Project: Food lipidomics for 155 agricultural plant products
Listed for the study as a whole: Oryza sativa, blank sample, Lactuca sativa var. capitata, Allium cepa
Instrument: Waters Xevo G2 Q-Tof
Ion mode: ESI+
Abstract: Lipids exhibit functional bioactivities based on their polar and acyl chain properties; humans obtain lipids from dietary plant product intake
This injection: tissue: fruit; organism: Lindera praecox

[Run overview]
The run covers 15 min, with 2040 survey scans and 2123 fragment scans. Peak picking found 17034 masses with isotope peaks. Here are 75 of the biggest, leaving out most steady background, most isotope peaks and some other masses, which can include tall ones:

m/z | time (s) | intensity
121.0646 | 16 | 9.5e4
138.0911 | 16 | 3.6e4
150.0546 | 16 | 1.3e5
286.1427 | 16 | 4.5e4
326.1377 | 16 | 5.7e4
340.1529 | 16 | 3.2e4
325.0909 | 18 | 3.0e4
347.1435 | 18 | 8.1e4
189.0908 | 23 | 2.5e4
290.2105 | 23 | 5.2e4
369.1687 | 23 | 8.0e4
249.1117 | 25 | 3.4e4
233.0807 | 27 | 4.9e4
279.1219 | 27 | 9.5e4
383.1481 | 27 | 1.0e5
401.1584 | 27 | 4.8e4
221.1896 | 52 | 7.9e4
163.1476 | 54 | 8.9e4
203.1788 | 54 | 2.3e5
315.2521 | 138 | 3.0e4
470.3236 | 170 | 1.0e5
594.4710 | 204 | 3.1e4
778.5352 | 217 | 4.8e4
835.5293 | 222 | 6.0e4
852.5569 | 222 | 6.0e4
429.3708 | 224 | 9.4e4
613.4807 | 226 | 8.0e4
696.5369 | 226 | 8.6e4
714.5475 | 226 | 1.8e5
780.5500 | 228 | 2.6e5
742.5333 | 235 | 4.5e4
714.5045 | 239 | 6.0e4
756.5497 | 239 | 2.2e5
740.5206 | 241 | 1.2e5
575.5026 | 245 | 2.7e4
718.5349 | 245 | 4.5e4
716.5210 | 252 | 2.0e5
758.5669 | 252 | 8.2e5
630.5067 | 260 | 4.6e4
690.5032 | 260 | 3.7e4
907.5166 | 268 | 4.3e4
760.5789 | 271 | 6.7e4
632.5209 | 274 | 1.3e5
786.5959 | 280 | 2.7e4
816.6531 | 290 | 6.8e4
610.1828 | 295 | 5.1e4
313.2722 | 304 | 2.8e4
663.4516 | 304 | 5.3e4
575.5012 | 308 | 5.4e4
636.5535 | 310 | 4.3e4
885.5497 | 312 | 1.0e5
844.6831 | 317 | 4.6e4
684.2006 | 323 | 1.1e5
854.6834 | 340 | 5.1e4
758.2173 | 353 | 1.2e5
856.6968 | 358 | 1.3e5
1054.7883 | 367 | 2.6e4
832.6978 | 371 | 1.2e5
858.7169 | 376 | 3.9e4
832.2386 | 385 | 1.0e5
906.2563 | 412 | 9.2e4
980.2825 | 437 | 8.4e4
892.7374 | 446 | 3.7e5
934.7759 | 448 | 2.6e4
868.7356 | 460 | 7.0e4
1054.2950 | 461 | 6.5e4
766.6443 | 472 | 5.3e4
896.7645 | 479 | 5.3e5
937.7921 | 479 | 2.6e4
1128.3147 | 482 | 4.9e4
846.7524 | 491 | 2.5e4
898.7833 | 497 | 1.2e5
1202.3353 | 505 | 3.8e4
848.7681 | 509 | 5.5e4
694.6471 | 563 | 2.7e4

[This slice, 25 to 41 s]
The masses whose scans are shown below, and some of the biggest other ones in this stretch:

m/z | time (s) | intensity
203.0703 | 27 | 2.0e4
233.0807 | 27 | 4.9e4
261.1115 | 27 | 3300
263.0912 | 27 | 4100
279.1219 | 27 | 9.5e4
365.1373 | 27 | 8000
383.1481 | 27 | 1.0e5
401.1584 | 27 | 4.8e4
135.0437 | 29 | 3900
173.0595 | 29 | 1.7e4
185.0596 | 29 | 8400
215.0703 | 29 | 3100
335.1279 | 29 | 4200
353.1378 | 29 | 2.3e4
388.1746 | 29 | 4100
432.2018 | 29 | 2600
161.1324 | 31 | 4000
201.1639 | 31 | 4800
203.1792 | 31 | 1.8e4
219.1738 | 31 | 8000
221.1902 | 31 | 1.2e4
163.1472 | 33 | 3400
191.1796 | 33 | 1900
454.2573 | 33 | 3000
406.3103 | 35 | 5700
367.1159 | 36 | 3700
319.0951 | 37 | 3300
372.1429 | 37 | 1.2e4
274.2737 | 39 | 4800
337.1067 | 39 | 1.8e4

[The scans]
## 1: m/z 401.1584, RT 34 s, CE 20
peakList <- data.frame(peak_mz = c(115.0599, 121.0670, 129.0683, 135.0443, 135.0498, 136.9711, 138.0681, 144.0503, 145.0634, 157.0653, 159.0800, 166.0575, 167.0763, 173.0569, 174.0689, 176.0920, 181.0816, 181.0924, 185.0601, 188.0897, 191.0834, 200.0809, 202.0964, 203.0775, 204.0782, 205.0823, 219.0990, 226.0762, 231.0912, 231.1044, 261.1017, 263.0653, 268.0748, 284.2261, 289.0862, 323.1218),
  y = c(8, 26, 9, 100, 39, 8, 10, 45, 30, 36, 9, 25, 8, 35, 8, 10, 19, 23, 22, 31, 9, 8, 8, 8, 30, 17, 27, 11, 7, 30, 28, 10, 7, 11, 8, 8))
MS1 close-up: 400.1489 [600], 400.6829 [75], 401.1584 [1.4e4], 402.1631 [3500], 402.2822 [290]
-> The ion is C22H25O7+. A better scan would help confirm this. Much of the strong signal is not assigned to this ion.

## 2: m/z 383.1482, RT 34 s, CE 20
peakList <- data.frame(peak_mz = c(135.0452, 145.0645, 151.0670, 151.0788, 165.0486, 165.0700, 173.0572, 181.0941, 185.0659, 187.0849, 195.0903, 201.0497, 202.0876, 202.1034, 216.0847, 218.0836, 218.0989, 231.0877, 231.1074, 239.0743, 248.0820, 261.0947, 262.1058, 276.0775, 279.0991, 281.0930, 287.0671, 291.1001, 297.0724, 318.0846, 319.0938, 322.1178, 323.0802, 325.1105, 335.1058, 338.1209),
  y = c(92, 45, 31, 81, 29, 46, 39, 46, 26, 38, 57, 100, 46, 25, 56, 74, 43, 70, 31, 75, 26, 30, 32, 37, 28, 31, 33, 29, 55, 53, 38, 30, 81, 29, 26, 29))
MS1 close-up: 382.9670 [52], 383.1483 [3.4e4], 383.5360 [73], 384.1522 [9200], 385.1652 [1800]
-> Ion formula probably C22H23O6+. Another ion of the same compound would help confirm this. Much of the strong signal is not assigned to this ion.

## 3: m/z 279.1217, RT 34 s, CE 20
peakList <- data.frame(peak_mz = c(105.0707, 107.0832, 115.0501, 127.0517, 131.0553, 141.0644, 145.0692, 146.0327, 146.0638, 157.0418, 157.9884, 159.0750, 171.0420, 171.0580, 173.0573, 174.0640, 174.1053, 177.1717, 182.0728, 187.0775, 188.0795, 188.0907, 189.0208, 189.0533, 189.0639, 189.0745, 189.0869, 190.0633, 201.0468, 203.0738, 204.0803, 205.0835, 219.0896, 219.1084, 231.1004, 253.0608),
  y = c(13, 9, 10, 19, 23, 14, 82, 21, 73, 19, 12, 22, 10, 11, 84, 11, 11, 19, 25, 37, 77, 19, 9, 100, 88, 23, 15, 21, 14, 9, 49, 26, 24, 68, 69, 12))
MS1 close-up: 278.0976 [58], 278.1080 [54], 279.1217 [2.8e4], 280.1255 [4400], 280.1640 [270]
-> Ion formula probably C15H19O5+. Much of the strong signal is not assigned to this ion.

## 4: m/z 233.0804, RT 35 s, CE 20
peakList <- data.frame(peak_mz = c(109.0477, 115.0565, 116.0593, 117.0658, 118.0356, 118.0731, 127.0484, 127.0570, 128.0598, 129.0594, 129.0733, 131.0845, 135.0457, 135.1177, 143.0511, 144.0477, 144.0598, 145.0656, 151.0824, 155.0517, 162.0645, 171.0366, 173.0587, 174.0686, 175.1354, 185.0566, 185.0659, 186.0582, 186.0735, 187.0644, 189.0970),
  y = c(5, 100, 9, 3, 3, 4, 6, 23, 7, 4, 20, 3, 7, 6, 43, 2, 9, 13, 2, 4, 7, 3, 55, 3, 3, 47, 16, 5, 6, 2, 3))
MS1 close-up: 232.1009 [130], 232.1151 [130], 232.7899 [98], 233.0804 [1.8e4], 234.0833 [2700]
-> The ion is C13H13O4+. A better scan would help confirm this. Much of the strong signal is not assigned to this ion.

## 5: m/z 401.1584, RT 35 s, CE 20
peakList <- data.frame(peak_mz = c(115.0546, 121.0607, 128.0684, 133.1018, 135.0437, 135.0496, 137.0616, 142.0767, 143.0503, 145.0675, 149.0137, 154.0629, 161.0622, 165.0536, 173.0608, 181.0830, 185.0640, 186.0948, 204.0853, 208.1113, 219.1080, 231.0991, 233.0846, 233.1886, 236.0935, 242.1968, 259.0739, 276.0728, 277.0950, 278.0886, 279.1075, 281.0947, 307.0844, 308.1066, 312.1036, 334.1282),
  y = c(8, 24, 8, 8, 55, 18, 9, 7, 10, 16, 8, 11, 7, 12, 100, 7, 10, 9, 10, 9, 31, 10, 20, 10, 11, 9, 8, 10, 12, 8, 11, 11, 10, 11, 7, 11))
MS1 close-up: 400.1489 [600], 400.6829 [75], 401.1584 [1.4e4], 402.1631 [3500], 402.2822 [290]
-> Tentatively aschantin, COc1cc(C2OCC3C(c4ccc5c(c4)OCO5)OCC23)cc(OC)c1OC or a related isomer (C22H24O7, [M+H]+). A better scan would help confirm this.
Chance of each structure for C22H24O7 [M+H]+: aschantin, COc1cc(C2OCC3C(c4ccc5c(c4)OCO5)OCC23)cc(OC)c1OC (0.07) | COc1ccc(C2OCC3C(c4ccc5c(c4)OCO5)OCC23)c(OC)c1OC (0.05) | COc1cc(C2OCC3C(c4ccc5c(c4)OCO5)COC23)cc(OC)c1OC (0.03) | not listed (0.85)
Assigned peaks: 115.0546 C9H7+ | 133.1018 C10H13+ | 135.0437 C8H7O2+ | 143.0503 C10H7O+ | 165.0536 C9H9O3+ | 173.0608 C11H9O2+ | 185.0640 C5H13O7+ | 281.0947 C21H13O+ | 307.0844 C15H15O7+ (C7H10 lost)

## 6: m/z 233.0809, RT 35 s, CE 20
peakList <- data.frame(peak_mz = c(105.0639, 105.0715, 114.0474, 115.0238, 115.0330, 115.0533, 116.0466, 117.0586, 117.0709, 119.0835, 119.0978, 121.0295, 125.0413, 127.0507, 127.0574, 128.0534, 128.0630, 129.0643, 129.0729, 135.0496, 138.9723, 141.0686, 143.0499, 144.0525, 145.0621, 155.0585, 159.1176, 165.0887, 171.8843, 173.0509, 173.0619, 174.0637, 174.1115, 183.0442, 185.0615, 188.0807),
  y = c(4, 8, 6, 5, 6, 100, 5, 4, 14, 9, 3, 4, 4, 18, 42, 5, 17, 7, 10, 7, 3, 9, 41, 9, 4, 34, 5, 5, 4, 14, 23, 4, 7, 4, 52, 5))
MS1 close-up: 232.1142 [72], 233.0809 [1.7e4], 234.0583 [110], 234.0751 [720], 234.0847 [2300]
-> Ion formula probably C13H13O4+.
Assigned peaks: 105.0715 C8H9+ (C5H4O4 lost) | 115.0533 C9H7+ (C4H6O4 lost) | 117.0709 C9H9+ (C4H4O4 lost) | 141.0686 C11H9+ (C2H4O4 lost) | 143.0499 C10H7O+ (C3H6O3 lost) | 183.0442 C12H7O2+ | 185.0615 C12H9O2+ (CH4O2 lost)

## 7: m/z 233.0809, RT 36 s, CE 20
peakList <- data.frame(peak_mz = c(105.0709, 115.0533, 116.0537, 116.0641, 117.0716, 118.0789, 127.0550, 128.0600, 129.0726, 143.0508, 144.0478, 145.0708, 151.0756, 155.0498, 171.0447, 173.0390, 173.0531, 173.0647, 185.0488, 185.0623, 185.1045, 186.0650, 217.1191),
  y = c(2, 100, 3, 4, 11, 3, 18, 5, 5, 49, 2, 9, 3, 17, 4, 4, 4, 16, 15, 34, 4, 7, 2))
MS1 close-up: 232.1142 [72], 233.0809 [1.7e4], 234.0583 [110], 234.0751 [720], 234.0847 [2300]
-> The ion is C13H13O4+.
Chance of each structure for C13H12O4 [M+H]+: methyl (2E,4E)-5-(1,3-benzodioxol-5-yl)penta-2,4-dienoate, COC(=O)C=CC=Cc1ccc2c(c1)OCO2 (0.06) | O=C1CC2Cc3cc4c(cc3CC2O1)OCO4 (0.04) | 5-(1,3-benzodioxol-5-yl)-3-methylpenta-2,4-dienoic acid, CC(C=Cc1ccc2c(c1)OCO2)=CC(=O)O (0.04) | not listed (0.86)
Assigned peaks: 115.0533 C9H7+ (C4H6O4 lost) | 117.0716 C9H9+ (C4H4O4 lost) | 127.0550 C10H7+ (C3H6O4 lost) | 143.0508 C10H7O+ (C3H6O3 lost) | 155.0498 C11H7O+ (C2H6O3 lost)

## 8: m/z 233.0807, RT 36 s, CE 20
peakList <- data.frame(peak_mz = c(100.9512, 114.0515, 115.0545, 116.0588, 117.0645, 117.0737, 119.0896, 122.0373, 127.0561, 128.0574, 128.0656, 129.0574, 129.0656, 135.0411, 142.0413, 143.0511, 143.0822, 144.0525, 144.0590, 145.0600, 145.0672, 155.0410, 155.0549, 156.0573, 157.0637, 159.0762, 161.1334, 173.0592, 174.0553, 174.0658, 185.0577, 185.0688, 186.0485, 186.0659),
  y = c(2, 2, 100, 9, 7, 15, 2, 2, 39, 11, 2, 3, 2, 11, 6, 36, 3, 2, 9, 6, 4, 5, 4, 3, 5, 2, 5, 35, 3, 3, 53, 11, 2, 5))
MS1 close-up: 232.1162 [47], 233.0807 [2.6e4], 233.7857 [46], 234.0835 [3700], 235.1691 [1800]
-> The ion is C13H13O4+. A better scan would help confirm this. Much of the strong signal is not assigned to this ion.

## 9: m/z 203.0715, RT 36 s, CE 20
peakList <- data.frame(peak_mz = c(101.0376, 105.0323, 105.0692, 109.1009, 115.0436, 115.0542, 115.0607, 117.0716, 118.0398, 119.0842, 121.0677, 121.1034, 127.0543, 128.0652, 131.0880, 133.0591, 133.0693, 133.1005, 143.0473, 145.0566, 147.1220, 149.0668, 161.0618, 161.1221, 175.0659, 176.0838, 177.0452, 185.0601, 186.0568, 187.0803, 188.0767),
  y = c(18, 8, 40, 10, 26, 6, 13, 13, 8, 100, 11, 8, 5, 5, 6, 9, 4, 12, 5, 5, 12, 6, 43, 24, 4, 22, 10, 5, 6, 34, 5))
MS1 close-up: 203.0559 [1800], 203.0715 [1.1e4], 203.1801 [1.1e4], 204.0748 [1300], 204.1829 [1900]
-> Ion formula probably C12H11O3+. A better scan would help confirm this. Much of the strong signal is not assigned to this ion. The spectrum may be mixed.

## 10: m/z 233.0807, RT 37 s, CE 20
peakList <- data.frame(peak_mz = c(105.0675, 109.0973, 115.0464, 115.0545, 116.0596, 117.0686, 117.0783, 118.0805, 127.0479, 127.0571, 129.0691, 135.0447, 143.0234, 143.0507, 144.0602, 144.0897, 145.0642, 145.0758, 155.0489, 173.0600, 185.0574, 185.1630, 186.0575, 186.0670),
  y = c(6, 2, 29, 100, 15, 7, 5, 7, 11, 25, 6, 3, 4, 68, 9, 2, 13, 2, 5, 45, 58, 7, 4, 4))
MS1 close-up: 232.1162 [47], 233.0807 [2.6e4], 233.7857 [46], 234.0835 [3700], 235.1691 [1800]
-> The ion is C13H13O4+. A better scan would help confirm this.
Assigned peaks: 115.0545 C9H7+ (C4H6O4 lost) | 117.0686 C9H9+ (C4H4O4 lost) | 129.0691 C10H9+ (C3H4O4 lost) | 143.0507 C10H7O+ (C3H6O3 lost) | 145.0642 C10H9O+ (C3H4O3 lost) | 155.0489 C11H7O+ (C2H6O3 lost) | 173.0600 C11H9O2+ (C2H4O2 lost)

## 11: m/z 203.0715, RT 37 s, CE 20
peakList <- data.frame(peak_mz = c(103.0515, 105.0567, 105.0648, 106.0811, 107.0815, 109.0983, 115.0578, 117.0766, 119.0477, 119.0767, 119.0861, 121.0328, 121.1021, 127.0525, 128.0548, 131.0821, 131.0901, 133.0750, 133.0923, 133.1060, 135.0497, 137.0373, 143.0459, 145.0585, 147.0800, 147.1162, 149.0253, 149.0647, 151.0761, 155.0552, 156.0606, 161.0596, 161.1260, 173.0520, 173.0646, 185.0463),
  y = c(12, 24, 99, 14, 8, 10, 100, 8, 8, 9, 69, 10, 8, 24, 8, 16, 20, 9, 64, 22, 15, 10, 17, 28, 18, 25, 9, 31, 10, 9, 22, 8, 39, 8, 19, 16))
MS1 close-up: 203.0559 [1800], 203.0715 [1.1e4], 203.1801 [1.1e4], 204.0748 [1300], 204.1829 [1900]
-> Ion formula probably C12H11O3+. A better scan would help confirm this. Much of the strong signal is not assigned to this ion. The spectrum may be mixed.

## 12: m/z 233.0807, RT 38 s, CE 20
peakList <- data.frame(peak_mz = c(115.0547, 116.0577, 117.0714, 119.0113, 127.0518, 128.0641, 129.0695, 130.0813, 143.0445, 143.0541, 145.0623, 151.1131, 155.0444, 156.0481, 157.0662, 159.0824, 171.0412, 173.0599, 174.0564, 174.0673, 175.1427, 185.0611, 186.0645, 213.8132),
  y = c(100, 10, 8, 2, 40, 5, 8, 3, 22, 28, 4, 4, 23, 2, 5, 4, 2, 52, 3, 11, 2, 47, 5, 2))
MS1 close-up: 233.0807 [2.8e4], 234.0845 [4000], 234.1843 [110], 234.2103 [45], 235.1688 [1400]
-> The ion is C13H13O4+. A better scan would help confirm this.
Assigned peaks: 115.0547 C9H7+ (C4H6O4 lost) | 117.0714 C9H9+ (C4H4O4 lost) | 129.0695 C10H9+ (C3H4O4 lost) | 157.0662 C11H9O+ (C2H4O3 lost) | 173.0599 C11H9O2+ (C2H4O2 lost) | 185.0611 C12H9O2+ (CH4O2 lost)

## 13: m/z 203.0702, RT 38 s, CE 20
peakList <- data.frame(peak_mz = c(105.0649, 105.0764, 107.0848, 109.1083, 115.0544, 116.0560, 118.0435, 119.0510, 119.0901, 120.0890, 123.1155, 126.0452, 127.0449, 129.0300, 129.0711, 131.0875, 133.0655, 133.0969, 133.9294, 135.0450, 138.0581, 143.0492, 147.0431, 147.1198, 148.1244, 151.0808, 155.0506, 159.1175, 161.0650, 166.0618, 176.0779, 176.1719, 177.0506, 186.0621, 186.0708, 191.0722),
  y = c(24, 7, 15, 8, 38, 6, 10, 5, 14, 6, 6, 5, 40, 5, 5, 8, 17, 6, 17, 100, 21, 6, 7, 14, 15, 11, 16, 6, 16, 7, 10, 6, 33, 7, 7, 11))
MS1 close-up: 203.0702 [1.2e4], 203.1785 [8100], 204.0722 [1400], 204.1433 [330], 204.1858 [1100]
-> Ion formula probably C12H11O3+. May be an in-source fragment. Much of the strong signal is not assigned to this ion.

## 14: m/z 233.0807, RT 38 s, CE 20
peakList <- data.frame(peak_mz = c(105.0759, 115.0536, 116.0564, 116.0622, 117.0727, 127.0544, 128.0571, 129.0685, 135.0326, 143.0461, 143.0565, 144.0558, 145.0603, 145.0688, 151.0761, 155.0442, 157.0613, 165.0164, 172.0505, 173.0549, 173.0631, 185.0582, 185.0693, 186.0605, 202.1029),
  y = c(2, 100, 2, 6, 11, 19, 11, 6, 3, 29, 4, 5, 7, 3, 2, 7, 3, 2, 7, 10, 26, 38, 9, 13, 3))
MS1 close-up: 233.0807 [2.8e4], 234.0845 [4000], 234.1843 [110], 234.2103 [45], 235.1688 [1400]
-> The ion is C13H13O4+. A better scan would help confirm this.
Chance of each structure for C13H12O4 [M+H]+: methyl (2E,4E)-5-(1,3-benzodioxol-5-yl)penta-2,4-dienoate, COC(=O)C=CC=Cc1ccc2c(c1)OCO2 (0.05) | O=C1CC2Cc3cc4c(cc3CC2O1)OCO4 (0.04) | 5-(1,3-benzodioxol-5-yl)-3-methylpenta-2,4-dienoic acid, CC(C=Cc1ccc2c(c1)OCO2)=CC(=O)O (0.03) | not listed (0.88)
Assigned peaks: 115.0536 C9H7+ (C4H6O4 lost) | 127.0544 C10H7+ (C3H6O4 lost) | 129.0685 C10H9+ (C3H4O4 lost) | 185.0582 C12H9O2+ (CH4O2 lost)

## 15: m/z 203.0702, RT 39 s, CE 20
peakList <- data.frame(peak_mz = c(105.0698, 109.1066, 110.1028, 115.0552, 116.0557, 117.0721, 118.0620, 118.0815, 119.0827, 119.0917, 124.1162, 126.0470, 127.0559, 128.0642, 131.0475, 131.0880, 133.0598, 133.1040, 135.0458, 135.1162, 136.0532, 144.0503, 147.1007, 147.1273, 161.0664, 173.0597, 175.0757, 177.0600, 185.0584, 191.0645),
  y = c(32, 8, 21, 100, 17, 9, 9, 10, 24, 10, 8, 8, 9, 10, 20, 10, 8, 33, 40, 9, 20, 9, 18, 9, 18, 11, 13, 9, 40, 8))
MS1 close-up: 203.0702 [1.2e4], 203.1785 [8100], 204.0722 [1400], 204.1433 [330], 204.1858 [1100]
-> Ion formula probably C12H11O3+. May be an in-source fragment.
Assigned peaks: 105.0698 C8H9+ (C4H2O3 lost) | 115.0552 C9H7+ (C3H4O3 lost) | 127.0559 C10H7+ (C2H4O3 lost) | 131.0475 C9H7O+ (C3H4O2 lost) | 173.0597 C11H9O2+ (CH2O lost) | 175.0757 C11H11O2+ (CO lost) | 185.0584 C12H9O2+ (H2O lost)

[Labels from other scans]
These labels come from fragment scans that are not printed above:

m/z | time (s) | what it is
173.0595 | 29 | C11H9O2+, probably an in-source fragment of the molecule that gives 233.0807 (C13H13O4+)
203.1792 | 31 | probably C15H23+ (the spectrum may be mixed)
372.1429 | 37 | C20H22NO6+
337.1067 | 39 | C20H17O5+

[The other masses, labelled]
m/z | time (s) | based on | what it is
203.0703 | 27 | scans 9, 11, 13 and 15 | tentatively C12H11O3+ (the spectrum may be mixed)
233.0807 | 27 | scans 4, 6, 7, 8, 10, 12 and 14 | probably C13H13O4+ (the spectrum may be mixed)
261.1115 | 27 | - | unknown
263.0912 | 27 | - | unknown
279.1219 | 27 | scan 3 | tentatively C15H19O5+ (the spectrum may be mixed)
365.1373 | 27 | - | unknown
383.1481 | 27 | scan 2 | tentatively C22H23O6+ (the spectrum may be mixed)
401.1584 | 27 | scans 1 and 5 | tentatively aschantin or an isomer, C22H24O7 [M+H]+
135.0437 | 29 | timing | probably an in-source fragment of the molecule that gives 401.1584 (tentatively aschantin or an isomer)
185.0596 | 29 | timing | probably an in-source fragment of the molecule that gives 401.1584 (tentatively aschantin or an isomer)
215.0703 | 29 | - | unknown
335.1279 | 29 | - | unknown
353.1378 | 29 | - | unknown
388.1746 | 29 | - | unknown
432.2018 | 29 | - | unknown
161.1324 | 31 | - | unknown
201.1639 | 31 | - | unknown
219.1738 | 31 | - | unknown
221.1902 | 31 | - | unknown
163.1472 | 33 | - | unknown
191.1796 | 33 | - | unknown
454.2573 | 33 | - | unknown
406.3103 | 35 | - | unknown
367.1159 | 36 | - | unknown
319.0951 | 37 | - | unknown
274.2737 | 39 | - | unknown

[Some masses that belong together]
- At 27 s, 3 masses probably come from one molecule, tentatively aschantin or an isomer (C22H24O7): 401.1584 [M+H]+, 135.0437 fragment and 185.0596 fragment.